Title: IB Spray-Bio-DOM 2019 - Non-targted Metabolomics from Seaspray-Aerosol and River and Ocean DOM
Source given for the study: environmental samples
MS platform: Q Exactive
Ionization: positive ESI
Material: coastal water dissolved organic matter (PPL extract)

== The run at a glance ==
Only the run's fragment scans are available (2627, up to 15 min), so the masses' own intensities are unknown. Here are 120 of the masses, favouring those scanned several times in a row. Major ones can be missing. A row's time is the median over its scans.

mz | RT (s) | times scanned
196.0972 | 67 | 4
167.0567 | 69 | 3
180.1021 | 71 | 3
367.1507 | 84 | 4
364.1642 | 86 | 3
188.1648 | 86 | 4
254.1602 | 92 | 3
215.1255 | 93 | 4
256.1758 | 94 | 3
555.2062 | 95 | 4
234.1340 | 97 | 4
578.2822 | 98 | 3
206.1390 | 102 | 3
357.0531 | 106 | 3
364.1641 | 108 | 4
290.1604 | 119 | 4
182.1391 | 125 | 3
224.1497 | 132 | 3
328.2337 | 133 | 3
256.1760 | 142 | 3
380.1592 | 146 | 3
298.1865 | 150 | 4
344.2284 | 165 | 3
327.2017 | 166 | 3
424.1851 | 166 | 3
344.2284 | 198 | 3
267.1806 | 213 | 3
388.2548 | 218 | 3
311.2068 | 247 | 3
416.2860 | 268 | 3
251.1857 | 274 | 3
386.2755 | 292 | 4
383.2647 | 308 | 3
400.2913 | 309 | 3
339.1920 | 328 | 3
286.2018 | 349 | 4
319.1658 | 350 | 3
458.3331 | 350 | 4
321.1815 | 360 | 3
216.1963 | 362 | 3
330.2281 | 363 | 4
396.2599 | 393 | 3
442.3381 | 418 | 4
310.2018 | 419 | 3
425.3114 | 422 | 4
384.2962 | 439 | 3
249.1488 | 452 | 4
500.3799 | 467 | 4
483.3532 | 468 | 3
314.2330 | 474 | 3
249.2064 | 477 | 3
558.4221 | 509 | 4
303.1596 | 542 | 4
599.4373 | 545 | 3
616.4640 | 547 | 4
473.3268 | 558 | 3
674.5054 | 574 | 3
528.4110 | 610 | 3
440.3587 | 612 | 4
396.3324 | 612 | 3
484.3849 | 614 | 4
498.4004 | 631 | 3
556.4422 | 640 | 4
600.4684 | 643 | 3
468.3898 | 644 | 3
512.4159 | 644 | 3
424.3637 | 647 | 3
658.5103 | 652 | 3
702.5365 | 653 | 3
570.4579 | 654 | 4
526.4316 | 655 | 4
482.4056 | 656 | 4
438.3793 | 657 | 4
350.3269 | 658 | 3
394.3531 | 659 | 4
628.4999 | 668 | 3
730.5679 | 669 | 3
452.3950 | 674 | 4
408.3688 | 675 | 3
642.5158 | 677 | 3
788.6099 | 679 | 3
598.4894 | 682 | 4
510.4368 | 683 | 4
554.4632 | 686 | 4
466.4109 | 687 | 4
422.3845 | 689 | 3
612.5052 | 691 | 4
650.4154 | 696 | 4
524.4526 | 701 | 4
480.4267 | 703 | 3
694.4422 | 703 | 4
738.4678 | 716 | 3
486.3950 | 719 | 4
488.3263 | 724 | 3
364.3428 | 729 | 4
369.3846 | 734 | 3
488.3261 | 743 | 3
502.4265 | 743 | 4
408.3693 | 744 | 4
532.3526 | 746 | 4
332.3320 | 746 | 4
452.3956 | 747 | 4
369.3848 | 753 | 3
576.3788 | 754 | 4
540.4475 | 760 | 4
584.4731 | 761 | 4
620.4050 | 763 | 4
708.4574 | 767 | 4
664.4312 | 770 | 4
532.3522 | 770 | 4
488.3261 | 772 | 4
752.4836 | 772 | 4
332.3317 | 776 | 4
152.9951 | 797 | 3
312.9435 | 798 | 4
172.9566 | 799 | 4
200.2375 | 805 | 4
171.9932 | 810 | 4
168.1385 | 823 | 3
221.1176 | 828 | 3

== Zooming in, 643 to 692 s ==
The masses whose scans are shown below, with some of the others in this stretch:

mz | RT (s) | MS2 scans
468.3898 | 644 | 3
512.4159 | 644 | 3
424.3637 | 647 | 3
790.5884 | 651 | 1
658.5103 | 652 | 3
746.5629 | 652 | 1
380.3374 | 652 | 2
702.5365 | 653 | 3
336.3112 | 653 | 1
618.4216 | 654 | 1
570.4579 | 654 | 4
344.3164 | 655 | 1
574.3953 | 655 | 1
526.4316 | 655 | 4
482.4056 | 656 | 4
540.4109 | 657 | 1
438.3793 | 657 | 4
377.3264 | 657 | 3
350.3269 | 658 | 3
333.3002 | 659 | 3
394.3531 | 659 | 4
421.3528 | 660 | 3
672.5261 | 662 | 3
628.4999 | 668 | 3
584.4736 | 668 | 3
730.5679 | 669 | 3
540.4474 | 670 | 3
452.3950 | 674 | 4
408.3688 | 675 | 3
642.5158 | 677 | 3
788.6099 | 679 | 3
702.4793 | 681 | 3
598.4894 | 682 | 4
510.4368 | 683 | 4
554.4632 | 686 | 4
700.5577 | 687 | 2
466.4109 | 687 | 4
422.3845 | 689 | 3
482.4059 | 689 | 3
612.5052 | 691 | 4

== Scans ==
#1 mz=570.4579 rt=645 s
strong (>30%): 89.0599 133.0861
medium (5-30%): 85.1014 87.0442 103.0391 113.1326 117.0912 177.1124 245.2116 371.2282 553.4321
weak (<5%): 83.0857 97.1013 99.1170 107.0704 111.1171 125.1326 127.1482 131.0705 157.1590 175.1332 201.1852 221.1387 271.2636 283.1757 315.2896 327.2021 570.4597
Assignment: Ion C29H64NO9+, likely [M+NH4]+ of C29H60O9; structure open. Confidence 0.97.
Peak assignments: 85.1014 C6H13+ | 87.0442 C4H7O2+ | 89.0599 C4H9O2+ | 99.1170 C7H15+ | 103.0391 C4H7O3+ | 113.1326 C8H17+ | 117.0912 C6H13O2+ | 157.1590 C10H21O+ | 177.1124 C8H17O4+ | 245.2116 C14H29O3+ | 371.2282 C16H35O9+ | 553.4321 C29H61O9+ (loss of NH3) | 570.4597 C29H64NO9+ precursor
Possible structures for C29H60O9 [M+NH4]+ (probability): CCCCCCCCCCCCCOCCOCCOCCOCCOCCOCCOCCOCCO, p=0.24 | CCCCCCCCCCCCOCCOCCOCCOCCOCCOCCOCCOCCOC, p=0.04 | CC(C)CCCCCCCCCCOCCOCCOCCOCCOCCOCCOCCOCCO, p=0.03 | other, p=0.69

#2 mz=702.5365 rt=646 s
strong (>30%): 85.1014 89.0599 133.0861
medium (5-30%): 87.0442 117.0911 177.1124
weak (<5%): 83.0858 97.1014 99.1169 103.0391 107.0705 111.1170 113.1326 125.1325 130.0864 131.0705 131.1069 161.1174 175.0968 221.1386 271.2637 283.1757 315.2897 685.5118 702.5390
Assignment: Tentatively CCCCCCCCCCCCCOCCOCCOCCOCCOCCOCCOCCOCCOCCOCCOCCO or a related isomer (C35H72O12, [M+NH4]+). Confidence 0.51.
Peak assignments: 85.1014 C6H13+ | 87.0442 C4H7O2+ | 89.0599 C4H9O2+ | 111.1170 C8H15+ | 117.0911 C6H13O2+ | 131.0705 C6H11O3+ | 131.1069 C7H15O2+ | 177.1124 C8H17O4+ | 702.5390 C35H76NO12+ precursor
Possible structures for C35H72O12 [M+NH4]+ (probability): CCCCCCCCCCCCCOCCOCCOCCOCCOCCOCCOCCOCCOCCOCCOCCO, p=0.46 | CC(C)CCCCCCCCCCOCCOCCOCCOCCOCCOCCOCCOCCOCCOCCOCCO, p=0.04 | other, p=0.50

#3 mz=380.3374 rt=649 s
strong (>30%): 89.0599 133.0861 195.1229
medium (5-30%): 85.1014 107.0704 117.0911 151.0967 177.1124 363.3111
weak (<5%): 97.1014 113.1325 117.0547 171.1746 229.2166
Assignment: Tentatively 3,6,9,12-Tetraoxatetracosan-1-ol, CCCCCCCCCCCCOCCOCCOCCOCCO or a related isomer (C20H42O5, [M+NH4]+). Confidence 0.68.
Peak assignments: 85.1014 C6H13+ | 107.0704 C4H11O3+ | 117.0911 C6H13O2+ | 151.0967 C6H15O4+ | 195.1229 C8H19O5+ | 363.3111 C20H43O5+ (loss of NH3)

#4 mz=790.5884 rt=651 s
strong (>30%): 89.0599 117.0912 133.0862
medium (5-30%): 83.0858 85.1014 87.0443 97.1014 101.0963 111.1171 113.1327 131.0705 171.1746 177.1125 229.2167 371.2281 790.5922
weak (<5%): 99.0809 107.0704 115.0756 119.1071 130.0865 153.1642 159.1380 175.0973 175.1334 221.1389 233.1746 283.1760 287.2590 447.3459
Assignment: Ion C39H84NO14+, likely [M+NH4]+ of C39H80O14; structure open. Confidence 0.81.
Peak assignments: 83.0858 C6H11+ | 85.1014 C6H13+ | 87.0443 C4H7O2+ | 89.0599 C4H9O2+ | 97.1014 C7H13+ | 101.0963 C6H13O+ | 111.1171 C8H15+ | 113.1327 C8H17+ | 115.0756 C6H11O2+ | 117.0912 C6H13O2+ | 131.0705 C6H11O3+ | 171.1746 C11H23O+ | 175.1334 C9H19O3+ | 177.1125 C8H17O4+ | 229.2167 C14H29O2+ | 371.2281 C16H35O9+ | 790.5922 C39H84NO14+ precursor
Possible structures for C39H80O14 [M+NH4]+ (probability): CCCCCCCCCCCCCOCCOCCOCCOCCOCCOCCOCCOCCOCCOCCOCCOCCOCCO, p=0.45 | CC(C)CCCCCCCCCCOCCOCCOCCOCCOCCOCCOCCOCCOCCOCCOCCOCCOCCO, p=0.05 | other, p=0.50

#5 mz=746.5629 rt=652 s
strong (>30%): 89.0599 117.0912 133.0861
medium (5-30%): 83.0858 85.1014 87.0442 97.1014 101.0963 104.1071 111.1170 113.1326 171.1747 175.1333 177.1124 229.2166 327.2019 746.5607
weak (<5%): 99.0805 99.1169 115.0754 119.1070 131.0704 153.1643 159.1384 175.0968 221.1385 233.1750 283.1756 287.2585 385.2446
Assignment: Ion C37H80NO13+, likely [M+NH4]+ of C37H76O13; structure open. Confidence 0.74.
Peak assignments: 83.0858 C6H11+ | 85.1014 C6H13+ | 87.0442 C4H7O2+ | 89.0599 C4H9O2+ | 97.1014 C7H13+ | 101.0963 C6H13O+ | 111.1170 C8H15+ | 113.1326 C8H17+ | 117.0912 C6H13O2+ | 131.0704 C6H11O3+ | 171.1747 C11H23O+ | 175.1333 C9H19O3+ | 177.1124 C8H17O4+ | 221.1385 C10H21O5+ | 229.2166 C14H29O2+ | 327.2019 C14H31O8+ | 746.5607 C37H80NO13+ precursor
Possible structures for C37H76O13 [M+NH4]+ (probability): CCCCCCCCCCCCCOCCOCCOCCOCCOCCOCCOCCOCCOCCOCCOCCOCCO, p=0.37 | CC(C)CCCCCCCCCCOCCOCCOCCOCCOCCOCCOCCOCCOCCOCCOCCOCCO, p=0.04 | other, p=0.59

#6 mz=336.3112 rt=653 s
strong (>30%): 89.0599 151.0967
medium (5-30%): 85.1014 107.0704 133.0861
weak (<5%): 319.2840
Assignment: [M+NH4]+ of C18H38O4; probably Triethylene Glycol Monododecyl Ether, CCCCCCCCCCCCOCCOCCOCCO or a near isomer. Confidence 0.72.
Peak assignments: 85.1014 C6H13+ | 107.0704 C4H11O3+ | 151.0967 C6H15O4+

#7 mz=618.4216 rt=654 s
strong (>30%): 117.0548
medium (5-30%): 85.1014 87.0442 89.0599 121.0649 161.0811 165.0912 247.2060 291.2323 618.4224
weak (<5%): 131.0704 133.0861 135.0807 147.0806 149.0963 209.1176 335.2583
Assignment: Tentatively CCCCCCCCCc1ccc(OCCOCCOCCOCCOCCOCCOCCOCC(=O)OC)cc1 or a related isomer (C32H56O10, [M+NH4]+). Confidence 0.53.
Peak assignments: 85.1014 C6H13+ | 87.0442 C4H7O2+ | 89.0599 C4H9O2+ | 117.0548 C5H9O3+ | 121.0649 C8H9O+ | 147.0806 C10H11O+ | 161.0811 C7H13O4+ | 165.0912 C10H13O2+ | 247.2060 C17H27O+ | 291.2323 C19H31O2+ | 618.4224 C32H60NO10+ precursor
Possible structures for C32H56O10 [M+NH4]+ (probability): CCCCCCCCCc1ccc(OCCOCCOCCOCCOCCOCCOCCOCC(=O)OC)cc1, p=0.35 | CCCCCCCCCc1ccc(OCCOCCOCCOCCOCCOCCOCCOCCC(=O)O)cc1, p=0.07 | other, p=0.58

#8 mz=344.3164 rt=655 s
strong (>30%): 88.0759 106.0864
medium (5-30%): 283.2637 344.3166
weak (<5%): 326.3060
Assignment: [M+H]+ of C20H41NO3; probably N,N-bis(2-hydroxyethyl)hexadecanamide, CCCCCCCCCCCCCCCC(=O)N(CCO)CCO or a near isomer. Confidence 0.78. Class: Fatty Acyls.
Peak assignments: 88.0759 C4H10NO+ | 106.0864 C4H12NO2+ | 283.2637 C18H35O2+ (loss of C2H7NO) | 344.3166 C20H42NO3+ precursor

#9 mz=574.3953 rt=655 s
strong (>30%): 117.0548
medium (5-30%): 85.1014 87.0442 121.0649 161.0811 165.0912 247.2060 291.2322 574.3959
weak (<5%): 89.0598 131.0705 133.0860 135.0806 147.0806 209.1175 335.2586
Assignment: Tentatively CCCCCCCCCc1ccc(OCCOCCOCCOCCOCCOCCOCC(=O)OC)cc1 or a related isomer (C30H52O9, [M+NH4]+). Confidence 0.53.
Peak assignments: 85.1014 C6H13+ | 87.0442 C4H7O2+ | 89.0598 C4H9O2+ | 117.0548 C5H9O3+ | 121.0649 C8H9O+ | 147.0806 C10H11O+ | 161.0811 C7H13O4+ | 165.0912 C10H13O2+ | 247.2060 C17H27O+ | 291.2322 C19H31O2+ | 574.3959 C30H56NO9+ precursor
Possible structures for C30H52O9 [M+NH4]+ (probability): CCCCCCCCCc1ccc(OCCOCCOCCOCCOCCOCCOCC(=O)OC)cc1, p=0.41 | CCCCCCCCCc1ccc(OCCOCCOCCOCCOCCOCCOCCC(=O)O)cc1, p=0.19 | other, p=0.40

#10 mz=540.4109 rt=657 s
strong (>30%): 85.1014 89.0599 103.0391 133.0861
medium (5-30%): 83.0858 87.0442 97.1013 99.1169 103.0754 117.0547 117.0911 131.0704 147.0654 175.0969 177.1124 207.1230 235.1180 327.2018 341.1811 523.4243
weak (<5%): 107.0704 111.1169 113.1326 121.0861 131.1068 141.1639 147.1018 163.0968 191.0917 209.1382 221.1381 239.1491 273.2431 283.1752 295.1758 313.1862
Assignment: Ion C27H58NO9+, likely [M+NH4]+ of C27H54O9; structure open. A better scan would help confirm this. Confidence 0.89.
Peak assignments: 83.0858 C6H11+ | 85.1014 C6H13+ | 87.0442 C4H7O2+ | 89.0599 C4H9O2+ | 97.1013 C7H13+ | 99.1169 C7H15+ | 103.0391 C4H7O3+ | 103.0754 C5H11O2+ | 107.0704 C4H11O3+ | 111.1169 C8H15+ | 117.0547 C5H9O3+ | 117.0911 C6H13O2+ | 131.0704 C6H11O3+ | 141.1639 C10H21+ | 147.0654 C6H11O4+ | 163.0968 C7H15O4+ | 175.0969 C8H15O4+ | 177.1124 C8H17O4+ | 191.0917 C8H15O5+ | 207.1230 C9H19O5+ | 235.1180 C10H19O6+ | 239.1491 C10H23O6+ | 327.2018 C14H31O8+ | 341.1811 C14H29O9+
Possible structures for C27H54O9 [M+NH4]+ (probability): CCCCCCCCCCCCOCCOCCOCCOCCOCCOCCOCC(=O)OC, p=0.33 | CCCCCCCCCCOCCOCCOCCOCCOCCOCCOCCC(=O)OCC, p=0.03 | other, p=0.64

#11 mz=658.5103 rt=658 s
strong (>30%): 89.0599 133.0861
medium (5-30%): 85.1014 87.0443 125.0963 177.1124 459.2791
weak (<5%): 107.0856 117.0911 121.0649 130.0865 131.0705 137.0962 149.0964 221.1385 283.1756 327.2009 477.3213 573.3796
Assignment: Ion C33H72NO11+, likely [M+NH4]+ of C33H68O11; structure open. Confidence 0.76. Class: Organooxygen compounds.
Peak assignments: 85.1014 C6H13+ | 87.0443 C4H7O2+ | 89.0599 C4H9O2+ | 117.0911 C6H13O2+ | 125.0963 C8H13O+ | 177.1124 C8H17O4+
Possible structures for C33H68O11 [M+NH4]+ (probability): C13-Alcohol-10-ethoxylate, CCCCCCCCCCCCCOCCOCCOCCOCCOCCOCCOCCOCCOCCOCCO, p=0.18 | CCCCCCCCCCCC(C)OCCOCCOCCOCCOCCOCCOCCOCCOCCOCCO, p=0.18 | CC(C)CCCCCCCCCCOCCOCCOCCOCCOCCOCCOCCOCCOCCOCCO, p=0.05 | other, p=0.59

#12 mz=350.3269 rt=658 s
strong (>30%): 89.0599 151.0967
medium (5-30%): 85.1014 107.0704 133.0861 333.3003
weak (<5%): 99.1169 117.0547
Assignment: Tentatively 2-[2-(2-tridecoxyethoxy)ethoxy]ethanol, CCCCCCCCCCCCCOCCOCCOCCO or a related isomer (C19H40O4, [M+NH4]+). Confidence 0.57. Class: Organooxygen compounds.
Peak assignments: 85.1014 C6H13+ | 107.0704 C4H11O3+ | 151.0967 C6H15O4+ | 333.3003 C19H41O4+ (loss of NH3)

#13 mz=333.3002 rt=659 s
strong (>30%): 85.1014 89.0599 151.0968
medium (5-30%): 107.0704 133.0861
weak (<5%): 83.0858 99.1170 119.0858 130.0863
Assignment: Comes out with scan 12, and the two masses fit one molecule, C19H40O4, as [M+NH4]+ there and [M+H]+ here. Tentatively 2-[2-(2-tridecoxyethoxy)ethoxy]ethanol, CCCCCCCCCCCCCOCCOCCOCCO or a related isomer (C19H40O4, [M+H]+). Confidence 0.62. Class: Organooxygen compounds.
Peak assignments: 85.1014 C6H13+ | 107.0704 C4H11O3+ | 151.0968 C6H15O4+

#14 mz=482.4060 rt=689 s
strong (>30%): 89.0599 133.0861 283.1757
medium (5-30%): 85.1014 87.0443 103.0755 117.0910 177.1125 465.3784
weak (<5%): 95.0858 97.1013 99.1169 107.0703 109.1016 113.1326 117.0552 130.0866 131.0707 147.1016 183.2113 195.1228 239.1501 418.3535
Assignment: Ion C25H56NO7+, likely [M+NH4]+ of C25H52O7; structure open. Confidence 0.97. Class: Organooxygen compounds.
Peak assignments: 85.1014 C6H13+ | 87.0443 C4H7O2+ | 103.0755 C5H11O2+ | 117.0910 C6H13O2+ | 195.1228 C8H19O5+ | 283.1757 C12H27O7+ | 465.3784 C25H53O7+ (loss of NH3)

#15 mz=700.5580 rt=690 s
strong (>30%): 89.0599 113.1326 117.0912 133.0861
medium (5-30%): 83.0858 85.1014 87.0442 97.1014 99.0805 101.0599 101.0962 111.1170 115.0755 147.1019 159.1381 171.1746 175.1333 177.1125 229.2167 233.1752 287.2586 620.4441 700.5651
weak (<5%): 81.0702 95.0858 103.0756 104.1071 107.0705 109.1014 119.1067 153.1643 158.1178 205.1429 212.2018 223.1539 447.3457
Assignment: Ion C36H78NO11+, likely [M+NH4]+ of C36H74O11; structure open. Confidence 0.93.
Peak assignments: 83.0858 C6H11+ | 85.1014 C6H13+ | 87.0442 C4H7O2+ | 89.0599 C4H9O2+ | 97.1014 C7H13+ | 99.0805 C6H11O+ | 101.0599 C5H9O2+ | 101.0962 C6H13O+ | 103.0756 C5H11O2+ | 111.1170 C8H15+ | 113.1326 C8H17+ | 115.0755 C6H11O2+ | 117.0912 C6H13O2+ | 119.1067 C6H15O2+ | 147.1019 C7H15O3+ | 153.1643 C11H21+ | 159.1381 C9H19O2+ | 171.1746 C11H23O+ | 175.1333 C9H19O3+ | 177.1125 C8H17O4+ | 205.1429 C10H21O4+ | 229.2167 C14H29O2+ | 233.1752 C12H25O4+ | 287.2586 C17H35O3+ | 700.5651 C36H78NO11+ precursor
Possible structures for C36H74O11 [M+NH4]+ (probability): CCCCCCCCOCC(C)OCC(C)OCC(C)OCC(C)OCC(C)OCC(C)OCC(C)OCC(C)OCCOCCO (in silico), p=0.17 | other, p=0.83

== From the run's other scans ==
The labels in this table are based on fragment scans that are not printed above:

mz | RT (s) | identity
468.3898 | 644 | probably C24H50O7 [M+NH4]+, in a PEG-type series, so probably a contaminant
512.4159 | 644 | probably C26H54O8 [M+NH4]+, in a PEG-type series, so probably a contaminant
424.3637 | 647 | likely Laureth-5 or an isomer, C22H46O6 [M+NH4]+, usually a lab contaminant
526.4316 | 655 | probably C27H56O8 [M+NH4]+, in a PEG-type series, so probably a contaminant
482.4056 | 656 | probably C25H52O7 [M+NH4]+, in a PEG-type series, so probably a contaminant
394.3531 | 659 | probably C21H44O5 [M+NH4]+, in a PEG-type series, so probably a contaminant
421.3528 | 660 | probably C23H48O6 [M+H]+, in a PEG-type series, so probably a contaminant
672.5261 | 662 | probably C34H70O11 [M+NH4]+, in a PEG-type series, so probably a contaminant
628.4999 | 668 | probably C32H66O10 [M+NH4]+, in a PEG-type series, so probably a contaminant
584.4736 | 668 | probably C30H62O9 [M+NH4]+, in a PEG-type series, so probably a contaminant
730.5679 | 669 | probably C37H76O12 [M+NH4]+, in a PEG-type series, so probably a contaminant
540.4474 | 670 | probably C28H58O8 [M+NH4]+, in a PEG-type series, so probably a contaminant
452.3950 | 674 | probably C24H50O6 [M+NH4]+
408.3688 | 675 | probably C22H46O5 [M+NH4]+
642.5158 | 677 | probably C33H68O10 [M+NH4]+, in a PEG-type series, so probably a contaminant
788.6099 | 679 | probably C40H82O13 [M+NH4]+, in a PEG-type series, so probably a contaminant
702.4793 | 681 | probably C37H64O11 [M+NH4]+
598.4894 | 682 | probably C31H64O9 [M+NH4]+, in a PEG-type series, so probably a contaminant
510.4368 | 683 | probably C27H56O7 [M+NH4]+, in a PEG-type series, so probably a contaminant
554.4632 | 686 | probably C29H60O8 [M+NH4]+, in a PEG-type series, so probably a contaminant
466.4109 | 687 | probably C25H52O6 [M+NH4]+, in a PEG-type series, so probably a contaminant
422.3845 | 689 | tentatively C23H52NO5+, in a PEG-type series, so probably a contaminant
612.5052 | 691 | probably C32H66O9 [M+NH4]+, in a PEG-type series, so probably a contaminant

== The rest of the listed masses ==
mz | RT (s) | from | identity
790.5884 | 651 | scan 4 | probably C39H80O14 [M+NH4]+
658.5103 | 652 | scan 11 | probably C33H68O11 [M+NH4]+
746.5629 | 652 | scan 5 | probably C37H76O13 [M+NH4]+
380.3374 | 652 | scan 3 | tentatively 3,6,9,12-Tetraoxatetracosan-1-ol or an isomer, C20H42O5 [M+NH4]+, usually a lab contaminant
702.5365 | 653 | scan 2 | tentatively CCCCCCCCCCCCCOCCOCCOCCOCCOCCOCCOCCOCCOCCOCCOCCO or an isomer, C35H72O12 [M+NH4]+, usually a lab contaminant
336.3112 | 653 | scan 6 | likely Triethylene Glycol Monododecyl Ether or an isomer, C18H38O4 [M+NH4]+, usually a lab contaminant
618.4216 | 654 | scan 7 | tentatively CCCCCCCCCc1ccc(OCCOCCOCCOCCOCCOCCOCCOCC(=O)OC)cc1 or an isomer, C32H56O10 [M+NH4]+, usually a lab contaminant
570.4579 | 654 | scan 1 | probably C29H60O9 [M+NH4]+, in a PEG-type series, so probably a contaminant
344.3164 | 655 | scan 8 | likely N,N-bis(2-hydroxyethyl)hexadecanamide or an isomer, C20H41NO3 [M+H]+, usually a lab contaminant
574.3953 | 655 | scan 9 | tentatively CCCCCCCCCc1ccc(OCCOCCOCCOCCOCCOCCOCC(=O)OC)cc1 or an isomer, C30H52O9 [M+NH4]+, usually a lab contaminant
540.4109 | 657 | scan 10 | probably C27H54O9 [M+NH4]+, in a PEG-type series, so probably a contaminant
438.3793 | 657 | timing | probably [M+NH4]+ of the molecule that gives 421.3528 (C23H48O6), in a PEG-type series, so probably a contaminant
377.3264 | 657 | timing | probably [M+H]+ of the molecule that gives 394.3531 (C21H44O5), in a PEG-type series, so probably a contaminant
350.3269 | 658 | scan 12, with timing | probably [M+NH4]+ of the molecule that gives 333.3002 (tentatively 2-[2-(2-tridecoxyethoxy)ethoxy]ethanol or an isomer), usually a lab contaminant
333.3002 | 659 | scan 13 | tentatively 2-[2-(2-tridecoxyethoxy)ethoxy]ethanol or an isomer, C19H40O4 [M+H]+, usually a lab contaminant
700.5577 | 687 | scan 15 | probably C36H74O11 [M+NH4]+, in a PEG-type series, so probably a contaminant
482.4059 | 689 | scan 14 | probably C25H52O7 [M+NH4]+, in a PEG-type series, so probably a contaminant

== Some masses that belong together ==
- At 659 s, 2 masses probably come from one molecule, tentatively 2-[2-(2-tridecoxyethoxy)ethoxy]ethanol or an isomer (C19H40O4), usually a lab contaminant: 333.3002 [M+H]+ and 350.3269 [M+NH4]+.
- At 659 s, 2 masses probably come from one molecule, C21H44O5, in a PEG-type series, so probably a contaminant: 394.3531 [M+NH4]+ and 377.3264 [M+H]+.
- At 660 s, 2 masses probably come from one molecule, C23H48O6, in a PEG-type series, so probably a contaminant: 421.3528 [M+H]+ and 438.3793 [M+NH4]+.